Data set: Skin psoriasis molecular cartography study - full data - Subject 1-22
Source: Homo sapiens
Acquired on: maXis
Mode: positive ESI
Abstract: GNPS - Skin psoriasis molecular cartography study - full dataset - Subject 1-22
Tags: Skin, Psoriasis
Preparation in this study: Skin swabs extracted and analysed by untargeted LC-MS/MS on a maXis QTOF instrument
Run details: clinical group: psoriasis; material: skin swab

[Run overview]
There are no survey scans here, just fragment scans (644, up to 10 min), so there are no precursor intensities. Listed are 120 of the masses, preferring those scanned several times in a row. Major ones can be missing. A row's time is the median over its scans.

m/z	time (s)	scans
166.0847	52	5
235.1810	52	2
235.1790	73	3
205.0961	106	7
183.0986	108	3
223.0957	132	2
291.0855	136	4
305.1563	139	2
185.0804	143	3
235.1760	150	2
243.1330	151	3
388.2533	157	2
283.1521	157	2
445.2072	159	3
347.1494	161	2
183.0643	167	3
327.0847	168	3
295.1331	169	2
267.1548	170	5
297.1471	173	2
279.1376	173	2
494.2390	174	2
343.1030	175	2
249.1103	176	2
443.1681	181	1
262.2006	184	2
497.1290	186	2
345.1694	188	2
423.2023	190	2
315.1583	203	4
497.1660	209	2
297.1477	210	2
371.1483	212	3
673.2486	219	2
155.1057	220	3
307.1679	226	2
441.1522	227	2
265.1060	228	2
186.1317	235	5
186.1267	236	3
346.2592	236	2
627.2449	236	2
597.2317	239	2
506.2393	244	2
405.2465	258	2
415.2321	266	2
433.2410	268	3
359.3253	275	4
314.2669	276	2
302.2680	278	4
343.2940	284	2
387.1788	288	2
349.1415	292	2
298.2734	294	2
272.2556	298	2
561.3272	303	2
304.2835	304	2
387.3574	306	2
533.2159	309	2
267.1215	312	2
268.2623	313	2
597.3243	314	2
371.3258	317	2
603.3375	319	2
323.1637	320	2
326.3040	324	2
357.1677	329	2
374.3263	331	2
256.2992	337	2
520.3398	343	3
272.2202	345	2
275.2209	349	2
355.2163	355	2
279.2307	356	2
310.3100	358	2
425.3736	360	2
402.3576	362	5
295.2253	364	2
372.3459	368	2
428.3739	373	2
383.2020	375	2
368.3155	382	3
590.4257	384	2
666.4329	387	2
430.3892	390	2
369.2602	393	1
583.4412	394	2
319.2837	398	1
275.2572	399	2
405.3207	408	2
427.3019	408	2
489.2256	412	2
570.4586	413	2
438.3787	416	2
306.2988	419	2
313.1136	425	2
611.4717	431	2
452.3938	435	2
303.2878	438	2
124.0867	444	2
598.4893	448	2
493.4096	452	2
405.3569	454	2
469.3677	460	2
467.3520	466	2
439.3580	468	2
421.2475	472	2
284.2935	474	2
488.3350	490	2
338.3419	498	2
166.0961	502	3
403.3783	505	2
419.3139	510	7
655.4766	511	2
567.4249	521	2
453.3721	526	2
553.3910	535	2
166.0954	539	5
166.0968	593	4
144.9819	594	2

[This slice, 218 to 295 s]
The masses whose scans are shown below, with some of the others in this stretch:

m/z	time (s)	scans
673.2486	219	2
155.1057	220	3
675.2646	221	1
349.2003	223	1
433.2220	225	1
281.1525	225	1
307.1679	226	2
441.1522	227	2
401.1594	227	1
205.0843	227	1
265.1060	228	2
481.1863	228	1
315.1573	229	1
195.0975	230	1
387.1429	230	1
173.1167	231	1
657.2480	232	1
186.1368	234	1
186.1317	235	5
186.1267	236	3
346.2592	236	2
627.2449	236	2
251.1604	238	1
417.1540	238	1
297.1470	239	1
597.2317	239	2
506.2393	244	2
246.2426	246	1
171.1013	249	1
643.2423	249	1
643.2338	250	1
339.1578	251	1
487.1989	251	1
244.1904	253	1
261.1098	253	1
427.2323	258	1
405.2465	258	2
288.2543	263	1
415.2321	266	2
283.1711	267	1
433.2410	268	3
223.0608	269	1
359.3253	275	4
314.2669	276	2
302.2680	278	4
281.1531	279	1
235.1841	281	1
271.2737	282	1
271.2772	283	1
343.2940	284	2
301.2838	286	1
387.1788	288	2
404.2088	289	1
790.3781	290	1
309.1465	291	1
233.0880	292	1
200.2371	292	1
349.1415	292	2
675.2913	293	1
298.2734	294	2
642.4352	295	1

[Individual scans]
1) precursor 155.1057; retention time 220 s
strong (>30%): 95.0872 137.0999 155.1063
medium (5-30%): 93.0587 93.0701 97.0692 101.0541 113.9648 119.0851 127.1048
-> Composition C9H15O2+; not identified further. A better scan would help confirm this. Some main peaks are unassigned, so the spectrum may be mixed.

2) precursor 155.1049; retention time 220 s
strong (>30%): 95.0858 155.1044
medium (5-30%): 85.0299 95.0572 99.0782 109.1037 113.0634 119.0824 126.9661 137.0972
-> No confident match or formula.

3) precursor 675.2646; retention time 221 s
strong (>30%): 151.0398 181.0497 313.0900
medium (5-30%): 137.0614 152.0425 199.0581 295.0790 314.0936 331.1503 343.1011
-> Tentatively COc1cc(CC(CO)C(CO)Cc2ccc(OC3OC(COC(=O)c4ccc(O)c(OC)c4)C(O)C(O)C3O)c(OC)c2)ccc1O or a related isomer (C34H42O14, [M+H]+). (p = 0.55). Class: Lignan glycosides.
Fragment ions:
  343.1011 = C15H19O9+
  331.1503 = C26H19+
  313.0900 = C14H17O8+
  295.0790 = C14H15O7+
  181.0497 = C9H9O4+
  151.0398 = C8H7O3+

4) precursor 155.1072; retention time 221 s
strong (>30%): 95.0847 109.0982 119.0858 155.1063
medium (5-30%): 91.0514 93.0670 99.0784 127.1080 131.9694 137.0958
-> Composition C9H15O2+; not identified further. A better scan would help confirm this.

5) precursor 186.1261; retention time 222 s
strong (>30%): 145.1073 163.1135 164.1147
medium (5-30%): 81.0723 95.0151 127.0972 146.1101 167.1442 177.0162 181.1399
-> No confident match or formula.

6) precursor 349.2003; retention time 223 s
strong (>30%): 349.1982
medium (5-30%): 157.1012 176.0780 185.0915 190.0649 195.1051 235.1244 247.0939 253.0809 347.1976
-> Tentative composition C20H29O5+. A better scan would help confirm this.

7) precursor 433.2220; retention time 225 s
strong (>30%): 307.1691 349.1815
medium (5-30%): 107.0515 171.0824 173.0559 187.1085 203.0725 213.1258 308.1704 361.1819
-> Tentative composition C24H33O7+. A better scan would help confirm this.

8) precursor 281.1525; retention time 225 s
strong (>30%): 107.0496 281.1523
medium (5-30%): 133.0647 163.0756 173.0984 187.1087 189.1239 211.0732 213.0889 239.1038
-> Tentative composition C19H21O2+. A better scan would help confirm this.

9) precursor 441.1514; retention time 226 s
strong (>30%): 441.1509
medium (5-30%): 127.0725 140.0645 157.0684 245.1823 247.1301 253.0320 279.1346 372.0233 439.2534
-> Tentative composition C22H26NaO8+. A better scan would help confirm this.

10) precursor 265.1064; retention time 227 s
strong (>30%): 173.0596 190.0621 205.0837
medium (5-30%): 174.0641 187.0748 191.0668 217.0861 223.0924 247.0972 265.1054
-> Composition C14H17O5+; not identified further. A better scan would help confirm this. Some main peaks are unassigned, so the spectrum may be mixed.

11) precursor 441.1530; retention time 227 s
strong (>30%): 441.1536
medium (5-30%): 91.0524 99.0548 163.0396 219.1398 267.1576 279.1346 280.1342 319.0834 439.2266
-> Tentative composition C22H26NaO8+. A better scan would help confirm this. (p = 0.78).
Fragment ions:
  441.1536 = C22H26NaO8+ precursor
  319.0834 = C16H15O7+
  279.1346 = C17H20NaO2+
  163.0396 = C9H7O3+

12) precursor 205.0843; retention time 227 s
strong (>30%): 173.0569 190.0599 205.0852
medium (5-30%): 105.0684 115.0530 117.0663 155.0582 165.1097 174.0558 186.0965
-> Composition C12H13O3+; not identified further. A better scan would help confirm this. Some main peaks are unassigned, so the spectrum may be mixed.

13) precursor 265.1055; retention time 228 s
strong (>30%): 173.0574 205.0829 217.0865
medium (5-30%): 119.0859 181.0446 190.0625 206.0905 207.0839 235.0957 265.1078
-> Composition C14H17O5+; not identified further. A better scan would help confirm this. Some main peaks are unassigned, so the spectrum may be mixed.

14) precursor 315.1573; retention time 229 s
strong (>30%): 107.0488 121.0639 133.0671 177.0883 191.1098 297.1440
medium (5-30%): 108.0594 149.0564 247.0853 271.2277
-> Likely formula C19H22O4 ([M+H]+, ion C19H23O4+). Some main peaks are unassigned, so the spectrum may be mixed.

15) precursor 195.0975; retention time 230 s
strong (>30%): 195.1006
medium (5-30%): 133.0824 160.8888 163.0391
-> Tentative composition C9H16NaO3+. A better scan would help confirm this.

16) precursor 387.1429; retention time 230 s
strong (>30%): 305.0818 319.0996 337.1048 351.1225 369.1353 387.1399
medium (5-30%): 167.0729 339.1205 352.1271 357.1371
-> Likely formula C21H22O7 ([M+H]+, ion C21H23O7+).

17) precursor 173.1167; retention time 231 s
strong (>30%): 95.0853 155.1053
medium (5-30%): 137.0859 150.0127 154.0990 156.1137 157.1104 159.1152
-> Likely formula C9H16O3 ([M+H]+, ion C9H17O3+). (p = 0.92).
Fragment ions:
  155.1053 = C9H15O2+ (loss of H2O)
  95.0853 = C7H11+ (loss of C2H6O3)
Chance of each structure for C9H16O3 [M+H]+:
  0.29 Hexacyclonate, O=C(O)CC1(CO)CCCCC1
  0.06 8-oxo-nonanoic acid, CC(=O)CCCCCCC(=O)O
  0.04 4-oxononanoic acid, CCCCCC(=O)CCC(=O)O
  0.61 other

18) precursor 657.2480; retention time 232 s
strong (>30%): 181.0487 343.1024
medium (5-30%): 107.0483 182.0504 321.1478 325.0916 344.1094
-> Tentative composition C34H41O13+. (p = 0.83).
Fragment ions:
  343.1024 = C15H19O9+
  325.0916 = C15H17O8+
  321.1478 = C21H21O3+
  181.0487 = C9H9O4+
  107.0483 = C7H7O+

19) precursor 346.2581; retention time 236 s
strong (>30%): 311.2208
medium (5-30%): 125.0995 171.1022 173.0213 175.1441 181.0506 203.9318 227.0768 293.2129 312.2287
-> Tentative composition C18H36NO5+. A better scan would help confirm this. (p = 0.81).
Fragment ions:
  311.2208 = C18H31O4+ (loss of H2O + NH3)
  293.2129 = C18H29O3+ (loss of 2 H2O + NH3)
  171.1022 = C9H15O3+

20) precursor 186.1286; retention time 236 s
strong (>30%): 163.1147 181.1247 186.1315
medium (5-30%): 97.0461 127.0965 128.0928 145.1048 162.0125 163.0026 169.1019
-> Mass differences fit NH3 to 169.1019. Small ions: 169.1019 C13H13+.

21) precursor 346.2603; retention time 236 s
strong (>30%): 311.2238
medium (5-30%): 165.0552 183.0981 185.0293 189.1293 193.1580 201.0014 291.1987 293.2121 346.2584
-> Tentative composition C18H36NO5+. A better scan would help confirm this.

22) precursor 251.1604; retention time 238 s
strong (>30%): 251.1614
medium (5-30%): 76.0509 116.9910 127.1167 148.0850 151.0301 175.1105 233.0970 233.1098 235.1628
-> Tentative composition C13H24NaO3+. A better scan would help confirm this.

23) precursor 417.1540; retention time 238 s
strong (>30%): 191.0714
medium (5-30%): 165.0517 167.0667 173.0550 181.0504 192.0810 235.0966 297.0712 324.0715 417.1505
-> Tentative composition C22H25O8+. (p = 0.58).
Fragment ions:
  417.1505 = C22H25O8+ precursor
  235.0966 = C13H15O4+
  191.0714 = C11H11O3+
  181.0504 = C9H9O4+

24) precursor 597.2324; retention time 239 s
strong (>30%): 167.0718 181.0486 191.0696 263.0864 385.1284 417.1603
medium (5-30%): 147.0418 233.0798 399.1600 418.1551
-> Tentative composition C32H37O11+. (p = 0.84).
Fragment ions:
  418.1551 = C29H22O3+•
  399.1600 = C26H23O4+
  385.1284 = C21H21O7+
  263.0864 = C21H11+
  233.0798 = C13H13O4+
  191.0696 = C11H11O3+
  181.0486 = C9H9O4+

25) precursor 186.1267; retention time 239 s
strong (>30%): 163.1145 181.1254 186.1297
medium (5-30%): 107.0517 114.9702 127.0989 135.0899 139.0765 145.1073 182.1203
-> Small ions: 139.0765 C8H11O2+.

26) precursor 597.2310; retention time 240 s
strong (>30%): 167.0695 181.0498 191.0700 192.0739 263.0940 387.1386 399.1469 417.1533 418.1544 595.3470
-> Tentative composition C32H37O11+. (p = 0.58).
Fragment ions:
  418.1544 = C29H22O3+•
  417.1533 = C22H25O8+
  191.0700 = C11H11O3+
  181.0498 = C9H9O4+
  167.0695 = C9H11O3+
Chance of each structure for C32H38O12 [M+H-H2O]+:
  0.29 buddlenol C, COc1cc(C(O)C(CO)Oc2c(OC)cc(C3OCC4C(c5cc(OC)c(O)c(OC)c5)OCC34)cc2OC)ccc1O
  0.71 other

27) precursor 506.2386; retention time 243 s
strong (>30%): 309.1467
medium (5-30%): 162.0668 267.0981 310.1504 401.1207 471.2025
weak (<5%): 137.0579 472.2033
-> Likely formula C26H32O9 ([M+NH4]+, ion C26H36NO9+). (p = 0.91).
Fragment ions:
  471.2025 = C26H31O8+ (loss of H2O + NH3)
  309.1467 = C20H21O3+

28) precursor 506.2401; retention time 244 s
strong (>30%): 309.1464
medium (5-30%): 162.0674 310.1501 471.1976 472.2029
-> Likely formula C26H32O9 ([M+NH4]+, ion C26H36NO9+). A better scan would help confirm this. (p = 0.89).
Fragment ions:
  471.1976 = C26H31O8+ (loss of H2O + NH3)
  309.1464 = C20H21O3+

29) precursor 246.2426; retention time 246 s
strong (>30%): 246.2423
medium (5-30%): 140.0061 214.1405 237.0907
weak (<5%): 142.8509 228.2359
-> Composition C14H32NO2+; not identified further.

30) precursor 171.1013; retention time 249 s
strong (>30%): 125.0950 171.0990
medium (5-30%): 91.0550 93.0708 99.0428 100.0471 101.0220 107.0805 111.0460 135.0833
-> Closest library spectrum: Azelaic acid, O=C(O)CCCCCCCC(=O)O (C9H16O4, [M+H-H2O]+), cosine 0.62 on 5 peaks; too weak to name it. Ranked ion formulas (unconfirmed): C9H15O3+, score 0.85. Under C9H15O3+: assigned product ions: 125.0950 C8H13O+, 101.0220 C4H5O3+, 99.0428 C5H7O2+, 93.0708 C7H9+, 91.0550 C7H7+. Mass differences fit CH2O2 to 125.0950.

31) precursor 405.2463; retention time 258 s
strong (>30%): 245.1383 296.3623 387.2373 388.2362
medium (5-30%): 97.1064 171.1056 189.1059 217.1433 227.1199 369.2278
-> Tentative composition C21H35F2O5+. A better scan would help confirm this.

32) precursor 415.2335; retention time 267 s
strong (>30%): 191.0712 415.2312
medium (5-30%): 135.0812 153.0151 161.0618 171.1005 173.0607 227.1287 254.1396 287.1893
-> Tentative composition C21H35O8+. A better scan would help confirm this.

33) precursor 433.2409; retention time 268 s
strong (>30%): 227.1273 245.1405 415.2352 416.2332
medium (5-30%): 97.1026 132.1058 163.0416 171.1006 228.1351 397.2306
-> Tentative composition C21H37O9+. A better scan would help confirm this.

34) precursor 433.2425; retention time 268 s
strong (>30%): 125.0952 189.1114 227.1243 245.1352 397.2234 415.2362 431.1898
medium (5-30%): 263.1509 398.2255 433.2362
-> Tentative composition C21H37O9+. A better scan would help confirm this. Some main peaks are unassigned, so the spectrum may be mixed.

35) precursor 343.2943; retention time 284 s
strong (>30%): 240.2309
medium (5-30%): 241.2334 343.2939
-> Composition C19H39N2O3+; not identified further. (p = 0.99).
Fragment ions:
  343.2939 = C19H39N2O3+ precursor
  240.2309 = C15H30NO+

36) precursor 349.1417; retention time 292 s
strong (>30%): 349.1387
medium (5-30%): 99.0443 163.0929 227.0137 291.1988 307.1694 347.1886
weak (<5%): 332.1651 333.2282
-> Composition C20H22NaO4+; not identified further. A better scan would help confirm this.

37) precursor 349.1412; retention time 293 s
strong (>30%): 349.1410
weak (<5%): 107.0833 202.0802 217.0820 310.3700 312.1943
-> Composition C20H22NaO4+; not identified further. (p = 0.93).
Fragment ions:
  349.1410 = C20H22NaO4+ precursor
  217.0820 = C11H14NaO3+

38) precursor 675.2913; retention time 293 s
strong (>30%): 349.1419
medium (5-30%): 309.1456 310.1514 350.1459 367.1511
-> Composition C40H44NaO8+; not identified further. (p = 0.97).
Fragment ions:
  310.1514 = C18H23NaO3+•
  309.1456 = C18H22NaO3+

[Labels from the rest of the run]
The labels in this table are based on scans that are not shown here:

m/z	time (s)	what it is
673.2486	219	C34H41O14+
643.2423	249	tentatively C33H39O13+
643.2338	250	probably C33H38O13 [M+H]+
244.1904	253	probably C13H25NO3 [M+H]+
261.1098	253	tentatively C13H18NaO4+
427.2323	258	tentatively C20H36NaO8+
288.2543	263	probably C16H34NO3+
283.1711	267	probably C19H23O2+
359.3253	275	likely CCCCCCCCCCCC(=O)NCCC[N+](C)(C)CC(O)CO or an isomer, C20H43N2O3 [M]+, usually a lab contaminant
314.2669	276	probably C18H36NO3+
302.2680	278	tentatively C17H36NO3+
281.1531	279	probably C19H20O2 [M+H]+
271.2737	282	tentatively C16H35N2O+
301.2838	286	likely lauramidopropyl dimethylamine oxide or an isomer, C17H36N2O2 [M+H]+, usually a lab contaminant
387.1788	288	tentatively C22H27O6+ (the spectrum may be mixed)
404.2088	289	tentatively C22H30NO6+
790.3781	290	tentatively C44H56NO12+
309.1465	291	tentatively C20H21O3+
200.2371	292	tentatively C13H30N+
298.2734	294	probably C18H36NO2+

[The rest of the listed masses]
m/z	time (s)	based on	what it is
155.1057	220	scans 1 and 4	probably C9H15O2+ (the spectrum may be mixed)
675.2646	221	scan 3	tentatively COc1cc(CC(CO)C(CO)Cc2ccc(OC3OC(COC(=O)c4ccc(O)c(OC)c4)C(O)C(O)C3O)c(OC)c2)ccc1O or an isomer, C34H42O14 [M+H]+
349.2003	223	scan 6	tentatively C20H29O5+
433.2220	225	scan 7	tentatively C24H33O7+
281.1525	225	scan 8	tentatively C19H21O2+
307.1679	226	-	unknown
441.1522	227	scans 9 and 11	tentatively C22H26NaO8+
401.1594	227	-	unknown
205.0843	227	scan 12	probably C12H13O3+ (the spectrum may be mixed)
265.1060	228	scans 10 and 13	probably C14H17O5+ (the spectrum may be mixed)
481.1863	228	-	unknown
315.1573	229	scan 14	probably C19H22O4 [M+H]+ (the spectrum may be mixed)
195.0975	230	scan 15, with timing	probably [M+Na]+ of the molecule that gives 173.1167 (C9H16O3)
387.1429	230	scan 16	probably C21H22O7 [M+H]+
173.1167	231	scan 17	probably C9H16O3 [M+H]+
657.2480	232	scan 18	tentatively C34H41O13+
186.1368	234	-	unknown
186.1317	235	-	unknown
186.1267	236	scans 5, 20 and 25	unknown
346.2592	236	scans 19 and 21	tentatively C18H36NO5+
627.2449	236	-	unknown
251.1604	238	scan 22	tentatively C13H24NaO3+
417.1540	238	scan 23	tentatively C22H25O8+
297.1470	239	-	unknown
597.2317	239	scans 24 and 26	tentatively C32H37O11+
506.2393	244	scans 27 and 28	probably C26H32O9 [M+NH4]+
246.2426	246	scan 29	probably C14H32NO2+
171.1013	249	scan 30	unknown
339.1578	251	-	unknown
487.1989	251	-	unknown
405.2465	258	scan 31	tentatively C21H35F2O5+
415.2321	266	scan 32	tentatively C21H35O8+
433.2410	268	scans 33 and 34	tentatively C21H37O9+
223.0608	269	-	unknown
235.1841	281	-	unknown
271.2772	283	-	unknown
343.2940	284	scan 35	C19H39N2O3+
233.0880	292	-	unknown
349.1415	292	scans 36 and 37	probably C20H22NaO4+
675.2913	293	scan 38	C40H44NaO8+
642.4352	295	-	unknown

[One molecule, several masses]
- At 231 s, 2 masses probably come from one molecule, C9H16O3: 173.1167 [M+H]+ and 195.0975 [M+Na]+.